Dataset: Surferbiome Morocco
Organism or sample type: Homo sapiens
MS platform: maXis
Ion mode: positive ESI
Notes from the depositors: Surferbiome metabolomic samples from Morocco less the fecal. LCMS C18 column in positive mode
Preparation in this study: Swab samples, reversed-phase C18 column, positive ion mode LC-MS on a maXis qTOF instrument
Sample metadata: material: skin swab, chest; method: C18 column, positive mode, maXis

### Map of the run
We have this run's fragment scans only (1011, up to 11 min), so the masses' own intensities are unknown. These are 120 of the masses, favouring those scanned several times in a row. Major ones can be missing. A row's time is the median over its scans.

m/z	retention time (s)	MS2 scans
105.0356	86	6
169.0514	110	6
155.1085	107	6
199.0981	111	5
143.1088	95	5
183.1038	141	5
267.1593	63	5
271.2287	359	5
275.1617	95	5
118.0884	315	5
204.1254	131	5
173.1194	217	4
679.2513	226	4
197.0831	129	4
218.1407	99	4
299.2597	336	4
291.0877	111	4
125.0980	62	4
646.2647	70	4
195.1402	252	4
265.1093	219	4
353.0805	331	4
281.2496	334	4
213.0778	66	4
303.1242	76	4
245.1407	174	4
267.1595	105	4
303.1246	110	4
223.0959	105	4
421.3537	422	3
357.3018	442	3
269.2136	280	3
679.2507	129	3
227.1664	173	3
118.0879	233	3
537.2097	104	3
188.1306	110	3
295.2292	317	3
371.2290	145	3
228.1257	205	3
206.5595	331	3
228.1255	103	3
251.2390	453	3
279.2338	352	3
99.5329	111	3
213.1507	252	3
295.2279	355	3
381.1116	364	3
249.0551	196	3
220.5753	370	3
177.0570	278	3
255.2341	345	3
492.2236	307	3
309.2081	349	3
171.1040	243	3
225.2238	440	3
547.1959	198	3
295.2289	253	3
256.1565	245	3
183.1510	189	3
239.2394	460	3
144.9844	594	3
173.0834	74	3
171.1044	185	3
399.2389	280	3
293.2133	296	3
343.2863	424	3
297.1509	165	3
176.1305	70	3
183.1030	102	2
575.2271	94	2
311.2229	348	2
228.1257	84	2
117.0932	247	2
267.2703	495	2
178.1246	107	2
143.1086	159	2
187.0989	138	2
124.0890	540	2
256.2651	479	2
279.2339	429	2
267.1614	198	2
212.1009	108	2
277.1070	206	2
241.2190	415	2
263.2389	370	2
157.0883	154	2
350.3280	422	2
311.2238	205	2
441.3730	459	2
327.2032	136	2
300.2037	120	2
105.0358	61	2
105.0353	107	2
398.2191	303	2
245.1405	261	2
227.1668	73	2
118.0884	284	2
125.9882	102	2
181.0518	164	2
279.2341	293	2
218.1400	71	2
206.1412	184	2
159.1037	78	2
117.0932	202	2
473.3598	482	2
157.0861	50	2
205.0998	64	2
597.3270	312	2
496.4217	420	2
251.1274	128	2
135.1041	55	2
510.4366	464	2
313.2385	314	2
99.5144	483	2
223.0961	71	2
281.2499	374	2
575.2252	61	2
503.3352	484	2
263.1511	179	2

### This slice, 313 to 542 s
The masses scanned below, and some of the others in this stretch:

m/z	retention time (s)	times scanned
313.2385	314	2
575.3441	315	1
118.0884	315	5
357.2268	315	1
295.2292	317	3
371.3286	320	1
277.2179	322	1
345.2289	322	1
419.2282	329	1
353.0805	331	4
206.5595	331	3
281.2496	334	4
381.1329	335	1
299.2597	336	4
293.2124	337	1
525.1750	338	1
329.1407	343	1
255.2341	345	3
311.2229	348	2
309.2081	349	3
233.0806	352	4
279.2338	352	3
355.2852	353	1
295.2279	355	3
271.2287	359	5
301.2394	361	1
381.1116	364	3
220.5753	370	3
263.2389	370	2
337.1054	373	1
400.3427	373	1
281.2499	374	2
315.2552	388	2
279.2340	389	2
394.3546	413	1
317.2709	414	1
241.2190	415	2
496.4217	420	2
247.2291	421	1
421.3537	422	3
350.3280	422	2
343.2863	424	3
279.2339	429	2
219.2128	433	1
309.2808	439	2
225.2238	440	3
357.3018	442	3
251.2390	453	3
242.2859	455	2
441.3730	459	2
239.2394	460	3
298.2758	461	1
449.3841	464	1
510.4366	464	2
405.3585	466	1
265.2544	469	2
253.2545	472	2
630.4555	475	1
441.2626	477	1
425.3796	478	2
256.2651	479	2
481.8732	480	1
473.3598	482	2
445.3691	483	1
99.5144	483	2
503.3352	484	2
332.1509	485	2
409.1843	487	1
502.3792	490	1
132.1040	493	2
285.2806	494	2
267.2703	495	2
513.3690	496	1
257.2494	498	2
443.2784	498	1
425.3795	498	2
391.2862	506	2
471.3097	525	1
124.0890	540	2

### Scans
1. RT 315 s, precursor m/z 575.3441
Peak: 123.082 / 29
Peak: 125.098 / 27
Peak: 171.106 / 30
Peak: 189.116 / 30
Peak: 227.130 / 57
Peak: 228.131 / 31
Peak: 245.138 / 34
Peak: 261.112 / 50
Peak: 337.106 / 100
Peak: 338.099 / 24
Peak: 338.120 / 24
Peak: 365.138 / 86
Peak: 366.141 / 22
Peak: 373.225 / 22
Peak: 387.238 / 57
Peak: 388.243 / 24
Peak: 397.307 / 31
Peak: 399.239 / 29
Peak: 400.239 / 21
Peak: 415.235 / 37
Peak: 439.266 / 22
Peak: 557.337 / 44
Tentative composition C29H51O11+. A better scan would help confirm this.

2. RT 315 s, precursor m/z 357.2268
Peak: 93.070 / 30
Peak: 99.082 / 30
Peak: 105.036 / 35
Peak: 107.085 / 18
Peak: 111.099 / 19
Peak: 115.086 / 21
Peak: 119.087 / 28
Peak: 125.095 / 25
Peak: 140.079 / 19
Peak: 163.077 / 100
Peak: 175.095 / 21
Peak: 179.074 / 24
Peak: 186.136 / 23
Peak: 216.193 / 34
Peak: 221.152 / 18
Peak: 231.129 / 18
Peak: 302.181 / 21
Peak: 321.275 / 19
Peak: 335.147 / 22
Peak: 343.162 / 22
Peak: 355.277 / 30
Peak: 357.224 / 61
By mass alone: 119.087 C9H11+, 115.086 C5H11N2O+.

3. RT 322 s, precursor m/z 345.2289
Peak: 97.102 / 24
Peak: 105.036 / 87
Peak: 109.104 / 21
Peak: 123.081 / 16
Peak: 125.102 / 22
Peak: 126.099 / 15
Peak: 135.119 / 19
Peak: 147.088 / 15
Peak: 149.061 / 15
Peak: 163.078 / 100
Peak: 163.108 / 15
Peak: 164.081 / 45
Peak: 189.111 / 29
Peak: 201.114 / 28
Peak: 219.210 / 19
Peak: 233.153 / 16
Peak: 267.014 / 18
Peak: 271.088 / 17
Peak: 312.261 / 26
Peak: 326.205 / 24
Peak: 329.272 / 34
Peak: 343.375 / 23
By mass alone: 135.119 C10H15+, 97.102 C7H13+.

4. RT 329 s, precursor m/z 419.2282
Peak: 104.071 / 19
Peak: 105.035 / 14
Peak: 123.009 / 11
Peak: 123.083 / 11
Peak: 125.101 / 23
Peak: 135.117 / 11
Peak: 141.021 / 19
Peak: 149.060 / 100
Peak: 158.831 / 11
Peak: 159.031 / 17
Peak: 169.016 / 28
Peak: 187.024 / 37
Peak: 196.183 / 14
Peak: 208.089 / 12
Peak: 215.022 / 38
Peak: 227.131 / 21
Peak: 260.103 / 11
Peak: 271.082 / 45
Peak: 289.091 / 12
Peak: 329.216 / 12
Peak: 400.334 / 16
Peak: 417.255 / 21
C20H35O9+; most likely C20H34O9 as [M+H]+. No structure assigned. Confidence 0.87. Class: Carboxylic acids and derivatives. A better scan would help confirm this.
Annotated peaks:
- 105.035 = C7H5O+
- 135.117 = C10H15+
- 141.021 = C6H5O4+
- 149.060 = C9H9O2+
- 159.031 = C6H7O5+
- 169.016 = C7H5O5+
- 187.024 = C7H7O6+
- 215.022 = C8H7O7+
- 227.131 = C12H19O4+

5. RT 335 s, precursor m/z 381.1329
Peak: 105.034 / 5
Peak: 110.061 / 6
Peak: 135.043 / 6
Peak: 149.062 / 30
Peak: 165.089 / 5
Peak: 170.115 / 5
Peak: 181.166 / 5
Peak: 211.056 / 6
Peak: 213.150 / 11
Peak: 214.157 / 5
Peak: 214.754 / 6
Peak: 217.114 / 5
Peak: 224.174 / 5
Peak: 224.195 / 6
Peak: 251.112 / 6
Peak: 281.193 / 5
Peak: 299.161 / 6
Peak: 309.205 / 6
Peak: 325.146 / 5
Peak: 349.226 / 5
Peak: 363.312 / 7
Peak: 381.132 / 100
Tentatively Triethylene glycol dibenzoate, O=C(OCCOCCOCCOC(=O)c1ccccc1)c1ccccc1 (C20H22O6, [M+Na]+).

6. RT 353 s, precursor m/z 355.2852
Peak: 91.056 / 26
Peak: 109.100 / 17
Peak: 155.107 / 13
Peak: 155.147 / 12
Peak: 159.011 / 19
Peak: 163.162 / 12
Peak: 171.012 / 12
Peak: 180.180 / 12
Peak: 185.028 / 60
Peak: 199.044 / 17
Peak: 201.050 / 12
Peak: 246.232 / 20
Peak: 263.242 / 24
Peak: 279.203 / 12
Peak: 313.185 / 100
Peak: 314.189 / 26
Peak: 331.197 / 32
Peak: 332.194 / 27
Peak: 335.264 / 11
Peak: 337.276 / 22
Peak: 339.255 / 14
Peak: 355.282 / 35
Neutral losses: H2O to 337.276.

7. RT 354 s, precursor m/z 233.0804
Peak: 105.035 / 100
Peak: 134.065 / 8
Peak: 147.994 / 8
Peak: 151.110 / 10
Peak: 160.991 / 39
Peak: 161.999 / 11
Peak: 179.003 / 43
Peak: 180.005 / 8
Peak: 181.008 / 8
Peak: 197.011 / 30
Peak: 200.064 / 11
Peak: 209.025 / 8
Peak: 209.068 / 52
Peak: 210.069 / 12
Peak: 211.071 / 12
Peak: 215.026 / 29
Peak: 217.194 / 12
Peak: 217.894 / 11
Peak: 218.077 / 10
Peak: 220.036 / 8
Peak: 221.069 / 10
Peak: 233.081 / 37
Tentative composition C11H14NaO4+. This spectrum alone may not be enough to confirm it. Some main peaks are unassigned, so the spectrum may be mixed.

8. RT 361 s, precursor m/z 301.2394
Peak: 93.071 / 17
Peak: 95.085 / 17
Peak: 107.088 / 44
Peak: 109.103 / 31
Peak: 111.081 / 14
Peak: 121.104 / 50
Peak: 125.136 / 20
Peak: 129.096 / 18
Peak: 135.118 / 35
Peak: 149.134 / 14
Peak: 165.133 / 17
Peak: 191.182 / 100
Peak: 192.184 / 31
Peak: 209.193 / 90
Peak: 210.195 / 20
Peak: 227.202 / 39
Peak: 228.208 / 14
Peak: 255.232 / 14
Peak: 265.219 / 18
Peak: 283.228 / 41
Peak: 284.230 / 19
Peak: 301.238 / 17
C17H33O4+; most likely C17H32O4 as [M+H]+. No structure assigned. Confidence 0.80. Class: Glycerolipids.
Annotated peaks:
- 93.071 = C7H9+
- 95.085 = C7H11+
- 107.088 = C8H11+
- 109.103 = C8H13+
- 111.081 = C7H11O+
- 121.104 = C9H13+
- 135.118 = C10H15+
- 149.134 = C11H17+
- 191.182 = C14H23+
- 209.193 = C14H25O+ loss of C3H8O3
- 227.202 = C14H27O2+ loss of C3H6O2
- 255.232 = C16H31O2+ loss of CH2O2
- 265.219 = C17H29O2+ loss of 2 H2O
- 283.228 = C17H31O3+ loss of H2O
- 301.238 = C17H33O4+ (precursor)

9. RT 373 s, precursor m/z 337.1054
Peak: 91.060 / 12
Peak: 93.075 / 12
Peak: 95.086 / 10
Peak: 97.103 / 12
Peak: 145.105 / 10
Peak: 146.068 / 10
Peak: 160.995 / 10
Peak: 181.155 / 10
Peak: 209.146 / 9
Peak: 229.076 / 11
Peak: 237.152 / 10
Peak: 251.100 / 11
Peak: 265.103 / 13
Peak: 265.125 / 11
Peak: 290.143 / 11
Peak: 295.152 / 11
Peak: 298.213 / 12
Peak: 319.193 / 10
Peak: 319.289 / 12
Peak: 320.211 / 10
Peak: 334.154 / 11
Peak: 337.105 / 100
The ion is C18H18NaO5+. This ion alone may not settle the call.

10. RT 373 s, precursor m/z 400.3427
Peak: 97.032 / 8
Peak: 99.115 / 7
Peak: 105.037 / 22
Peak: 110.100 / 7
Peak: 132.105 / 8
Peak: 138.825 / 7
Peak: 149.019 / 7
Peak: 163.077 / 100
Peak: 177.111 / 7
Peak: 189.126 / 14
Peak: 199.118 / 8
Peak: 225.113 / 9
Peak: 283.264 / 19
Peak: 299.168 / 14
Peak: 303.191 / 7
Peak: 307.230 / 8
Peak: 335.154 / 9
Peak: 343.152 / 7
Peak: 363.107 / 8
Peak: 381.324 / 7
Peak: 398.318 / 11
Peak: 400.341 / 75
No confident match or formula.

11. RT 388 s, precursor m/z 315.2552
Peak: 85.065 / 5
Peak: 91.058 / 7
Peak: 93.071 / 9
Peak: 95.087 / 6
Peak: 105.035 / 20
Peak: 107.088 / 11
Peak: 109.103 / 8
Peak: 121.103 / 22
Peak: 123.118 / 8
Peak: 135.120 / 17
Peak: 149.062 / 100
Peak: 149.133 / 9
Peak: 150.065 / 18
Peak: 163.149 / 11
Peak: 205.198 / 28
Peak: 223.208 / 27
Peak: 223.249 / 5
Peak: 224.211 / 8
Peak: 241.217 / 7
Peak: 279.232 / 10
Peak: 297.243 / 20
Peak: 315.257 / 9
The ion is C18H35O4+. Confidence 1.00.
Annotated peaks:
- 85.065 = C5H9O+
- 93.071 = C7H9+
- 95.087 = C7H11+
- 105.035 = C7H5O+
- 107.088 = C8H11+
- 109.103 = C8H13+
- 121.103 = C9H13+
- 123.118 = C9H15+
- 149.133 = C11H17+
- 163.149 = C12H19+
- 205.198 = C15H25+
- 223.208 = C15H27O+ loss of C3H8O3
- 241.217 = C15H29O2+ loss of C3H6O2
- 279.232 = C18H31O2+ loss of 2 H2O
- 297.243 = C18H33O3+ loss of H2O
- 315.257 = C18H35O4+ (precursor)

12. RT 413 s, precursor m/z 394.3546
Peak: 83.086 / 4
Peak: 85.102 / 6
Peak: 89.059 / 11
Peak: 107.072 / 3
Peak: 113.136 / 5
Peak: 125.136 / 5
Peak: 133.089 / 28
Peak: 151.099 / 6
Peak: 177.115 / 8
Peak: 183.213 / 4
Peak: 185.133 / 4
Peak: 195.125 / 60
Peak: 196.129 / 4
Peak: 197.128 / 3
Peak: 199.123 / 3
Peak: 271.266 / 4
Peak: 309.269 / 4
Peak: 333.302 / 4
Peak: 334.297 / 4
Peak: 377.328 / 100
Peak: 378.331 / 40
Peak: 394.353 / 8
C21H48NO5+; most likely C21H44O5 as [M+NH4]+. No structure assigned. Confidence 0.89.
Annotated peaks:
- 85.102 = C6H13+
- 151.099 = C6H15O4+
- 195.125 = C8H19O5+
- 377.328 = C21H45O5+ loss of NH3
- 394.353 = C21H48NO5+ (precursor)
Possible structures for C21H44O5 [M+NH4]+ (probability):
- 0.25 2-[2-[2-(2-tridecoxyethoxy)ethoxy]ethoxy]ethanol, CCCCCCCCCCCCCOCCOCCOCCOCCO
- 0.03 2-[2-[2-[2-(11-methyldodecoxy)ethoxy]ethoxy]ethoxy]ethanol, CC(C)CCCCCCCCCCOCCOCCOCCOCCO
- 0.72 other

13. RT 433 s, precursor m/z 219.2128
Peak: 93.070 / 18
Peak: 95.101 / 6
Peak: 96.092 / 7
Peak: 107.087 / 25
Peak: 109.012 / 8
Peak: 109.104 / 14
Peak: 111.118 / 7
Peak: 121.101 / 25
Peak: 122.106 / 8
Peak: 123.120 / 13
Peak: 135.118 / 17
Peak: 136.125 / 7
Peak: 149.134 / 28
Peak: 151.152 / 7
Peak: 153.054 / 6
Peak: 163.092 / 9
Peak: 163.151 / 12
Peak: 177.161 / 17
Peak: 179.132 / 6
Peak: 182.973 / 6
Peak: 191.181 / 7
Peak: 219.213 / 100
The ion is C16H27+.

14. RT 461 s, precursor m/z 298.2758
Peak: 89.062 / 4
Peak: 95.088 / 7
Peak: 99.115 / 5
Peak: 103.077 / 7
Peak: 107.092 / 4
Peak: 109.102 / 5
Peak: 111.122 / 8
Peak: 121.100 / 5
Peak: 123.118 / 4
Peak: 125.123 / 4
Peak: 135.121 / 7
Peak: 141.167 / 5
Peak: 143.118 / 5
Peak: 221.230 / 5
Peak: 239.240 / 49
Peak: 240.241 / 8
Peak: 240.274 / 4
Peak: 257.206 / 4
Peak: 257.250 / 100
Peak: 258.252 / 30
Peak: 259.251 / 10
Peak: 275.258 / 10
Tentative composition C18H36NO2+. A better scan would help confirm this. Confidence 0.83.
Annotated peaks:
- 95.088 = C7H11+
- 103.077 = C5H11O2+
- 109.102 = C8H13+
- 123.118 = C9H15+
- 141.167 = C10H21+
- 221.230 = C16H29+ loss of C2H7NO2
- 239.240 = C16H31O+ loss of C2H5NO
- 257.250 = C16H33O2+ loss of C2H3N

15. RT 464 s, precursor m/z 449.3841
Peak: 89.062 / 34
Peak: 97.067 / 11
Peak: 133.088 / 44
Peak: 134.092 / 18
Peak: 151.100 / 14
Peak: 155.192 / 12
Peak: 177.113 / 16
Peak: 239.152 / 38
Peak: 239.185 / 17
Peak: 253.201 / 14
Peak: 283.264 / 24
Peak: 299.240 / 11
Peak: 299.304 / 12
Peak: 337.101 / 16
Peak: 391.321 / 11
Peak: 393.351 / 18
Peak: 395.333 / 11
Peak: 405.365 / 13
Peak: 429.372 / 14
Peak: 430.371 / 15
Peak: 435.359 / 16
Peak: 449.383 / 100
Tentative composition C25H53O6+. This ion alone may not settle the call.

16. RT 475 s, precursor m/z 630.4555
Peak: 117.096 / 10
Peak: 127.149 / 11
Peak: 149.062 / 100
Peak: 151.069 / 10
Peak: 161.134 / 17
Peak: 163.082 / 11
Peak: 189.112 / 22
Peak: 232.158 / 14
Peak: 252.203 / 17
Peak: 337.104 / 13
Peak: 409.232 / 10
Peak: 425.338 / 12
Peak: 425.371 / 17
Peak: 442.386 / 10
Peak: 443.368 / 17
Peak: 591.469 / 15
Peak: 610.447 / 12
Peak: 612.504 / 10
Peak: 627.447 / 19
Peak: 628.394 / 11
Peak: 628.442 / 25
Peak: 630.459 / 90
Neutral losses: HF to 610.447. By mass alone: 127.149 C9H19+.

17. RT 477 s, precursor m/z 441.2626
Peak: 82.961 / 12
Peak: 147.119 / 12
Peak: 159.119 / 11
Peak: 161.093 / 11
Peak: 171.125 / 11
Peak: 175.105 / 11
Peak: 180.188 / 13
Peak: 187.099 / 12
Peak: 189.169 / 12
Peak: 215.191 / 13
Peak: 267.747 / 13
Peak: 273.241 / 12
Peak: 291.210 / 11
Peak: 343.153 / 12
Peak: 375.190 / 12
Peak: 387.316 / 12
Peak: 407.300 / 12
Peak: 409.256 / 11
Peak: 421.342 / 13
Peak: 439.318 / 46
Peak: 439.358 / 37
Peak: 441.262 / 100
By mass alone: 159.119 C12H15+, 147.119 C11H15+.

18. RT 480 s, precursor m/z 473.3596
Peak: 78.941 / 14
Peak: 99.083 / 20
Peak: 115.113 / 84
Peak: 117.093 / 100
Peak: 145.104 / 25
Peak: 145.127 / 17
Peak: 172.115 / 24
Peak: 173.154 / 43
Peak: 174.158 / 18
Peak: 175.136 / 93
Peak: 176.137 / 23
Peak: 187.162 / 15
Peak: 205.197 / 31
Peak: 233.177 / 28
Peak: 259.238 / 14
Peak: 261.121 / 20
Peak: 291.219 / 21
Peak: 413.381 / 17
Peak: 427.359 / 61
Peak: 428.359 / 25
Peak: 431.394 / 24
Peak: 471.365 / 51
Formula candidates: C25H49N2O6+ 0.09. By mass alone: 99.083 C6H11O+.

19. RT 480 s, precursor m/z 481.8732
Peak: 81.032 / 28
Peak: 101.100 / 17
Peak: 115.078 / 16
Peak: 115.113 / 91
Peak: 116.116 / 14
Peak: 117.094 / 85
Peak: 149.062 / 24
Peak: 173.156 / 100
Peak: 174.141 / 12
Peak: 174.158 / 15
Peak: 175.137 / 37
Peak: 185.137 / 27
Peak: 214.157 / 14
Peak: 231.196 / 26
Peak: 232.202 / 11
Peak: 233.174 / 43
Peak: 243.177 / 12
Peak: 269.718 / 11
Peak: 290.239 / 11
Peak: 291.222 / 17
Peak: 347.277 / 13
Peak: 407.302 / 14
By mass alone: 117.094 C6H13O2+.

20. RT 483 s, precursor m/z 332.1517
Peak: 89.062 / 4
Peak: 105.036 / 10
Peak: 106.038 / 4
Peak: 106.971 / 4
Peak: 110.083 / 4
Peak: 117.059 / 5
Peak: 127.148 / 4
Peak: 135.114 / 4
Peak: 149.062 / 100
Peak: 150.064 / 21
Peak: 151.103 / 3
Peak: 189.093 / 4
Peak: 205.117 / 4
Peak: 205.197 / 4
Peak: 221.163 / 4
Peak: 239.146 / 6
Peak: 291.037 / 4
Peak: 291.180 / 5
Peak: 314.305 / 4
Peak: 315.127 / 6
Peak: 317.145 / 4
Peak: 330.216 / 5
Tentative composition C18H22NO5+. A better scan would help confirm this. Confidence 0.80.
Annotated peaks:
- 149.062 = C9H9O2+
- 189.093 = C12H13O2+
- 239.146 = C17H19O+ loss of CH3NO4
- 315.127 = C18H19O5+ loss of NH3

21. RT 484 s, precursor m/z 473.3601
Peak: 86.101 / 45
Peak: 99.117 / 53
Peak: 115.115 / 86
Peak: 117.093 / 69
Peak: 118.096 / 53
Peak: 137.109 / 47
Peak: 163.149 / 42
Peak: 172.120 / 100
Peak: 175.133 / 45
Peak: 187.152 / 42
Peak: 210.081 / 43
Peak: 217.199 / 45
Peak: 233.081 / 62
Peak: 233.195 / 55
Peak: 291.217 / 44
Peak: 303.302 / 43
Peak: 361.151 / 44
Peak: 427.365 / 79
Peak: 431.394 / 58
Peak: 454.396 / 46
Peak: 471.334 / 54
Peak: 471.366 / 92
Tentative composition C30H49O4+. A better scan would help confirm this. Some main peaks are unassigned, so the spectrum may be mixed.

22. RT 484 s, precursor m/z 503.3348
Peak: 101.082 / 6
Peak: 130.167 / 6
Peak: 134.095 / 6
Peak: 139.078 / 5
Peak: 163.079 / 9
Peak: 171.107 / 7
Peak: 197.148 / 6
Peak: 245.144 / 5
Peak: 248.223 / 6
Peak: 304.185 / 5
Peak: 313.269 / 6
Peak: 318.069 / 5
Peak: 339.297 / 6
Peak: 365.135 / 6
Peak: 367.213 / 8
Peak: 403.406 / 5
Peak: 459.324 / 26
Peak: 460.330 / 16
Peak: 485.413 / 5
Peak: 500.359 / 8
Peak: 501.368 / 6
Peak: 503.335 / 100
Neutral losses: HNCO to 460.330. By mass alone: 101.082 C3H9N4+.

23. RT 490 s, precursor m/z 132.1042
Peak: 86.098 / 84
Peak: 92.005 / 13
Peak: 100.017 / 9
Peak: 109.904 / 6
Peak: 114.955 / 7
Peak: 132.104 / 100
C6H14NO2+; most likely C6H13NO2 as [M+H]+. No structure assigned. Confidence 0.90. Class: Carboxylic acids and derivatives. A better scan would help confirm this.
Annotated peaks:
- 86.098 = C5H12N+ loss of CH2O2
- 132.104 = C6H14NO2+ (precursor)
Possible structures for C6H13NO2 [M+H]+ (probability):
- 0.45 Leucine, CC(C)CC(N)C(=O)O
- 0.09 Isoleucine, CCC(C)C(N)C(=O)O
- 0.46 other

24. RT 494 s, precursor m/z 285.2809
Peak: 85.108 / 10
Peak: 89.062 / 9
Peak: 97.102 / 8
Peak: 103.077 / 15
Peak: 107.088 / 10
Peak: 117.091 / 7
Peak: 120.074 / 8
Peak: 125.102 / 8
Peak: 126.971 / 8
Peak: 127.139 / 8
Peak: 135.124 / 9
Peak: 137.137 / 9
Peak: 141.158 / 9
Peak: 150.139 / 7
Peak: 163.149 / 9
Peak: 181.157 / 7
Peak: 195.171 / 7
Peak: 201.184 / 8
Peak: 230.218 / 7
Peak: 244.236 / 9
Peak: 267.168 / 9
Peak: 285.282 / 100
Tentative composition C18H37O2+.

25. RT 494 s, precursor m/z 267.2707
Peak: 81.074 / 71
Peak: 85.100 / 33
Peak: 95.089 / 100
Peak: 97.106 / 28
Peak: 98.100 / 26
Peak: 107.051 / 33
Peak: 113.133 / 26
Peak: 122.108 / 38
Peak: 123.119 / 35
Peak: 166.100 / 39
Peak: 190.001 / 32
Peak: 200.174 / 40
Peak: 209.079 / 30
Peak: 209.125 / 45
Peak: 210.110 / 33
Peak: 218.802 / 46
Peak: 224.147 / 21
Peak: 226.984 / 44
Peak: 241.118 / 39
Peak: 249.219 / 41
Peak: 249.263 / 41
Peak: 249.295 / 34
The ion is C18H35O+. A better scan would help confirm this. Some main peaks are unassigned, so the spectrum may be mixed.

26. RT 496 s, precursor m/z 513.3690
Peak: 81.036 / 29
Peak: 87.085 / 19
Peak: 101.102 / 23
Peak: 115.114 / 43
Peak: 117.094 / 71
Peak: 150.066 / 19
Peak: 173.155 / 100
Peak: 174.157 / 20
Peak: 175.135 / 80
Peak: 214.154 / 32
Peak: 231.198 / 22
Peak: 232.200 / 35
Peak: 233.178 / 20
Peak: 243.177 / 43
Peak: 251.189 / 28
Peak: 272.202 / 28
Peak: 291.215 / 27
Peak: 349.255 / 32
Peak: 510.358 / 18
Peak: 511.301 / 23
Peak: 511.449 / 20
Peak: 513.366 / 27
Unassigned.

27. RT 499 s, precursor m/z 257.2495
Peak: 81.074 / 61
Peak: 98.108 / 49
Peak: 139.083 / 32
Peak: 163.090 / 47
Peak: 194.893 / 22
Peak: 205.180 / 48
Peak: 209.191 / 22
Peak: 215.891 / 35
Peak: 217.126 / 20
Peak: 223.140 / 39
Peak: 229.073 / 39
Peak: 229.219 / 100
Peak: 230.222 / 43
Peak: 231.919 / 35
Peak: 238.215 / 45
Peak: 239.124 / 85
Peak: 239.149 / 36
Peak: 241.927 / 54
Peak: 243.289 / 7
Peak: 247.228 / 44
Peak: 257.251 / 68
Tentative composition C16H33O2+. Some main peaks are unassigned, so the spectrum may be mixed.

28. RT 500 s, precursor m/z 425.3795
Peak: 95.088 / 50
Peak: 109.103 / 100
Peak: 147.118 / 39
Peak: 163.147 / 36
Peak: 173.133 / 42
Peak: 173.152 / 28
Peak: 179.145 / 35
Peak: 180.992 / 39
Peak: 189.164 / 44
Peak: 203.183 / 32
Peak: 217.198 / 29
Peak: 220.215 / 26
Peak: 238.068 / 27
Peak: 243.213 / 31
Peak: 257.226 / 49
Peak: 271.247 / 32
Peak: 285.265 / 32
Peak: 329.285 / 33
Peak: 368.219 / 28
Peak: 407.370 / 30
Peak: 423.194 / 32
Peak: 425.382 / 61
The ion is C30H49O+.

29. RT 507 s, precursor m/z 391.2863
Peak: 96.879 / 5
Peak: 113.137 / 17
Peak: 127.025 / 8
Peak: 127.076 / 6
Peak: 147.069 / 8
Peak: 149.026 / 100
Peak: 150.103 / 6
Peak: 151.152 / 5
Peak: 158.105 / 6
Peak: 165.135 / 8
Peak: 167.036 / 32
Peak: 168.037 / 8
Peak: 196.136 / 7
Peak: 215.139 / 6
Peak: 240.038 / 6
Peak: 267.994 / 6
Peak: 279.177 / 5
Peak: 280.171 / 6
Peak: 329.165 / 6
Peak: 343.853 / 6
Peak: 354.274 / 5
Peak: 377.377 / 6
C24H39O4+; most likely C24H38O4 as [M+H]+. No structure assigned. Confidence 0.90. Class: Benzene and substituted derivatives.
Annotated peaks:
- 127.076 = C7H11O2+
- 149.026 = C8H5O3+
- 167.036 = C8H7O4+

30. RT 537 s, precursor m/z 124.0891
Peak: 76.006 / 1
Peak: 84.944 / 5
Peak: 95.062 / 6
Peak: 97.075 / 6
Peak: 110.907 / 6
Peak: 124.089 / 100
Tentative composition C6H10N3+. May be an in-source fragment.

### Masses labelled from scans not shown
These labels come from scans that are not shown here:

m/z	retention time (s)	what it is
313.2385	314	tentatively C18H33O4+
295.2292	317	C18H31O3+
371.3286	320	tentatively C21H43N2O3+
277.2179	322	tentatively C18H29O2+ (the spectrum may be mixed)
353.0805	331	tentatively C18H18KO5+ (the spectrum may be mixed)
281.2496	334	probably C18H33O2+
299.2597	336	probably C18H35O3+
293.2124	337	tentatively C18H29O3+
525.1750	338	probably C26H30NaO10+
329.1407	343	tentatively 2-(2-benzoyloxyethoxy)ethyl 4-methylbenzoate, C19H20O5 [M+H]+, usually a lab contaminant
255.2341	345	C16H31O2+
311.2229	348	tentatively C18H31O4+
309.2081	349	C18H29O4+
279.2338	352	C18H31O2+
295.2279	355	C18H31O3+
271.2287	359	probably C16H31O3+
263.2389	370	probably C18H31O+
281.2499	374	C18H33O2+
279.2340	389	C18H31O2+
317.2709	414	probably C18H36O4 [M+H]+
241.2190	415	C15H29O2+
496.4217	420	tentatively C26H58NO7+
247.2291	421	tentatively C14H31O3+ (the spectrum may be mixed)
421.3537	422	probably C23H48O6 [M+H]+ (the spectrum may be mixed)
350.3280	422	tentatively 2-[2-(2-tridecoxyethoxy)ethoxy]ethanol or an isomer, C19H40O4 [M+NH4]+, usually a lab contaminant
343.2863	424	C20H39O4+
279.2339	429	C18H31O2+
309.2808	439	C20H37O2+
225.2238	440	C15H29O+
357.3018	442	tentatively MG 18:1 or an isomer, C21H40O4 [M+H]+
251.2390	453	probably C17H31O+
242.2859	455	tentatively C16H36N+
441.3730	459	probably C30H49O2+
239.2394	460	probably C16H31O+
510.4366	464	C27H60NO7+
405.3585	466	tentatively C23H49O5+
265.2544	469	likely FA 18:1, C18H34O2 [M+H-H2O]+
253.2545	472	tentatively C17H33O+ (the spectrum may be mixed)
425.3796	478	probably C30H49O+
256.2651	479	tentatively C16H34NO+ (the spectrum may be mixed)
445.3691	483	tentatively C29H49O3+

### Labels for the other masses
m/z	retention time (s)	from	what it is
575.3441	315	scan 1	tentatively C29H51O11+
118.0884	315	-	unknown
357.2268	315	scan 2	unknown
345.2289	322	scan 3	unknown
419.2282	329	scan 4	probably C20H34O9 [M+H]+
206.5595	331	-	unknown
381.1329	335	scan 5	tentatively Triethylene glycol dibenzoate, C20H22O6 [M+Na]+, usually a lab contaminant
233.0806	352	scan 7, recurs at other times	tentatively C11H14NaO4+ (the spectrum may be mixed) (perhaps background, or a peak's tail)
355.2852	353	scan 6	unknown
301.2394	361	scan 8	probably C17H32O4 [M+H]+
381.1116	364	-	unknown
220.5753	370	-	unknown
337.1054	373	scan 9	probably C18H18NaO5+
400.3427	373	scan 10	unknown
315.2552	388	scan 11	C18H35O4+
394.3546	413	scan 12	probably C21H44O5 [M+NH4]+
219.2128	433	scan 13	probably C16H27+
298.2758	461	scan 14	tentatively C18H36NO2+
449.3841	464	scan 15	tentatively C25H53O6+
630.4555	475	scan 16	unknown
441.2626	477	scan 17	unknown
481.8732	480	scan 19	unknown
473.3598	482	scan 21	tentatively C30H49O4+ (the spectrum may be mixed)
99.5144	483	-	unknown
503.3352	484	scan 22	unknown
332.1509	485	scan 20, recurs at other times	tentatively C18H22NO5+ (perhaps background, or a peak's tail)
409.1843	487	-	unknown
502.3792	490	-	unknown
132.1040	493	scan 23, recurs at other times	probably C6H13NO2 [M+H]+ (perhaps background, or a peak's tail)
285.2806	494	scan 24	tentatively C18H37O2+
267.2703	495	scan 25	probably C18H35O+ (the spectrum may be mixed)
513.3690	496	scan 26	unknown
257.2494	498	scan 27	tentatively C16H33O2+ (the spectrum may be mixed)
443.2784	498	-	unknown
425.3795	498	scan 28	probably C30H49O+
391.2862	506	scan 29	probably C24H38O4 [M+H]+
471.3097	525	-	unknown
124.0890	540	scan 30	tentatively C6H10N3+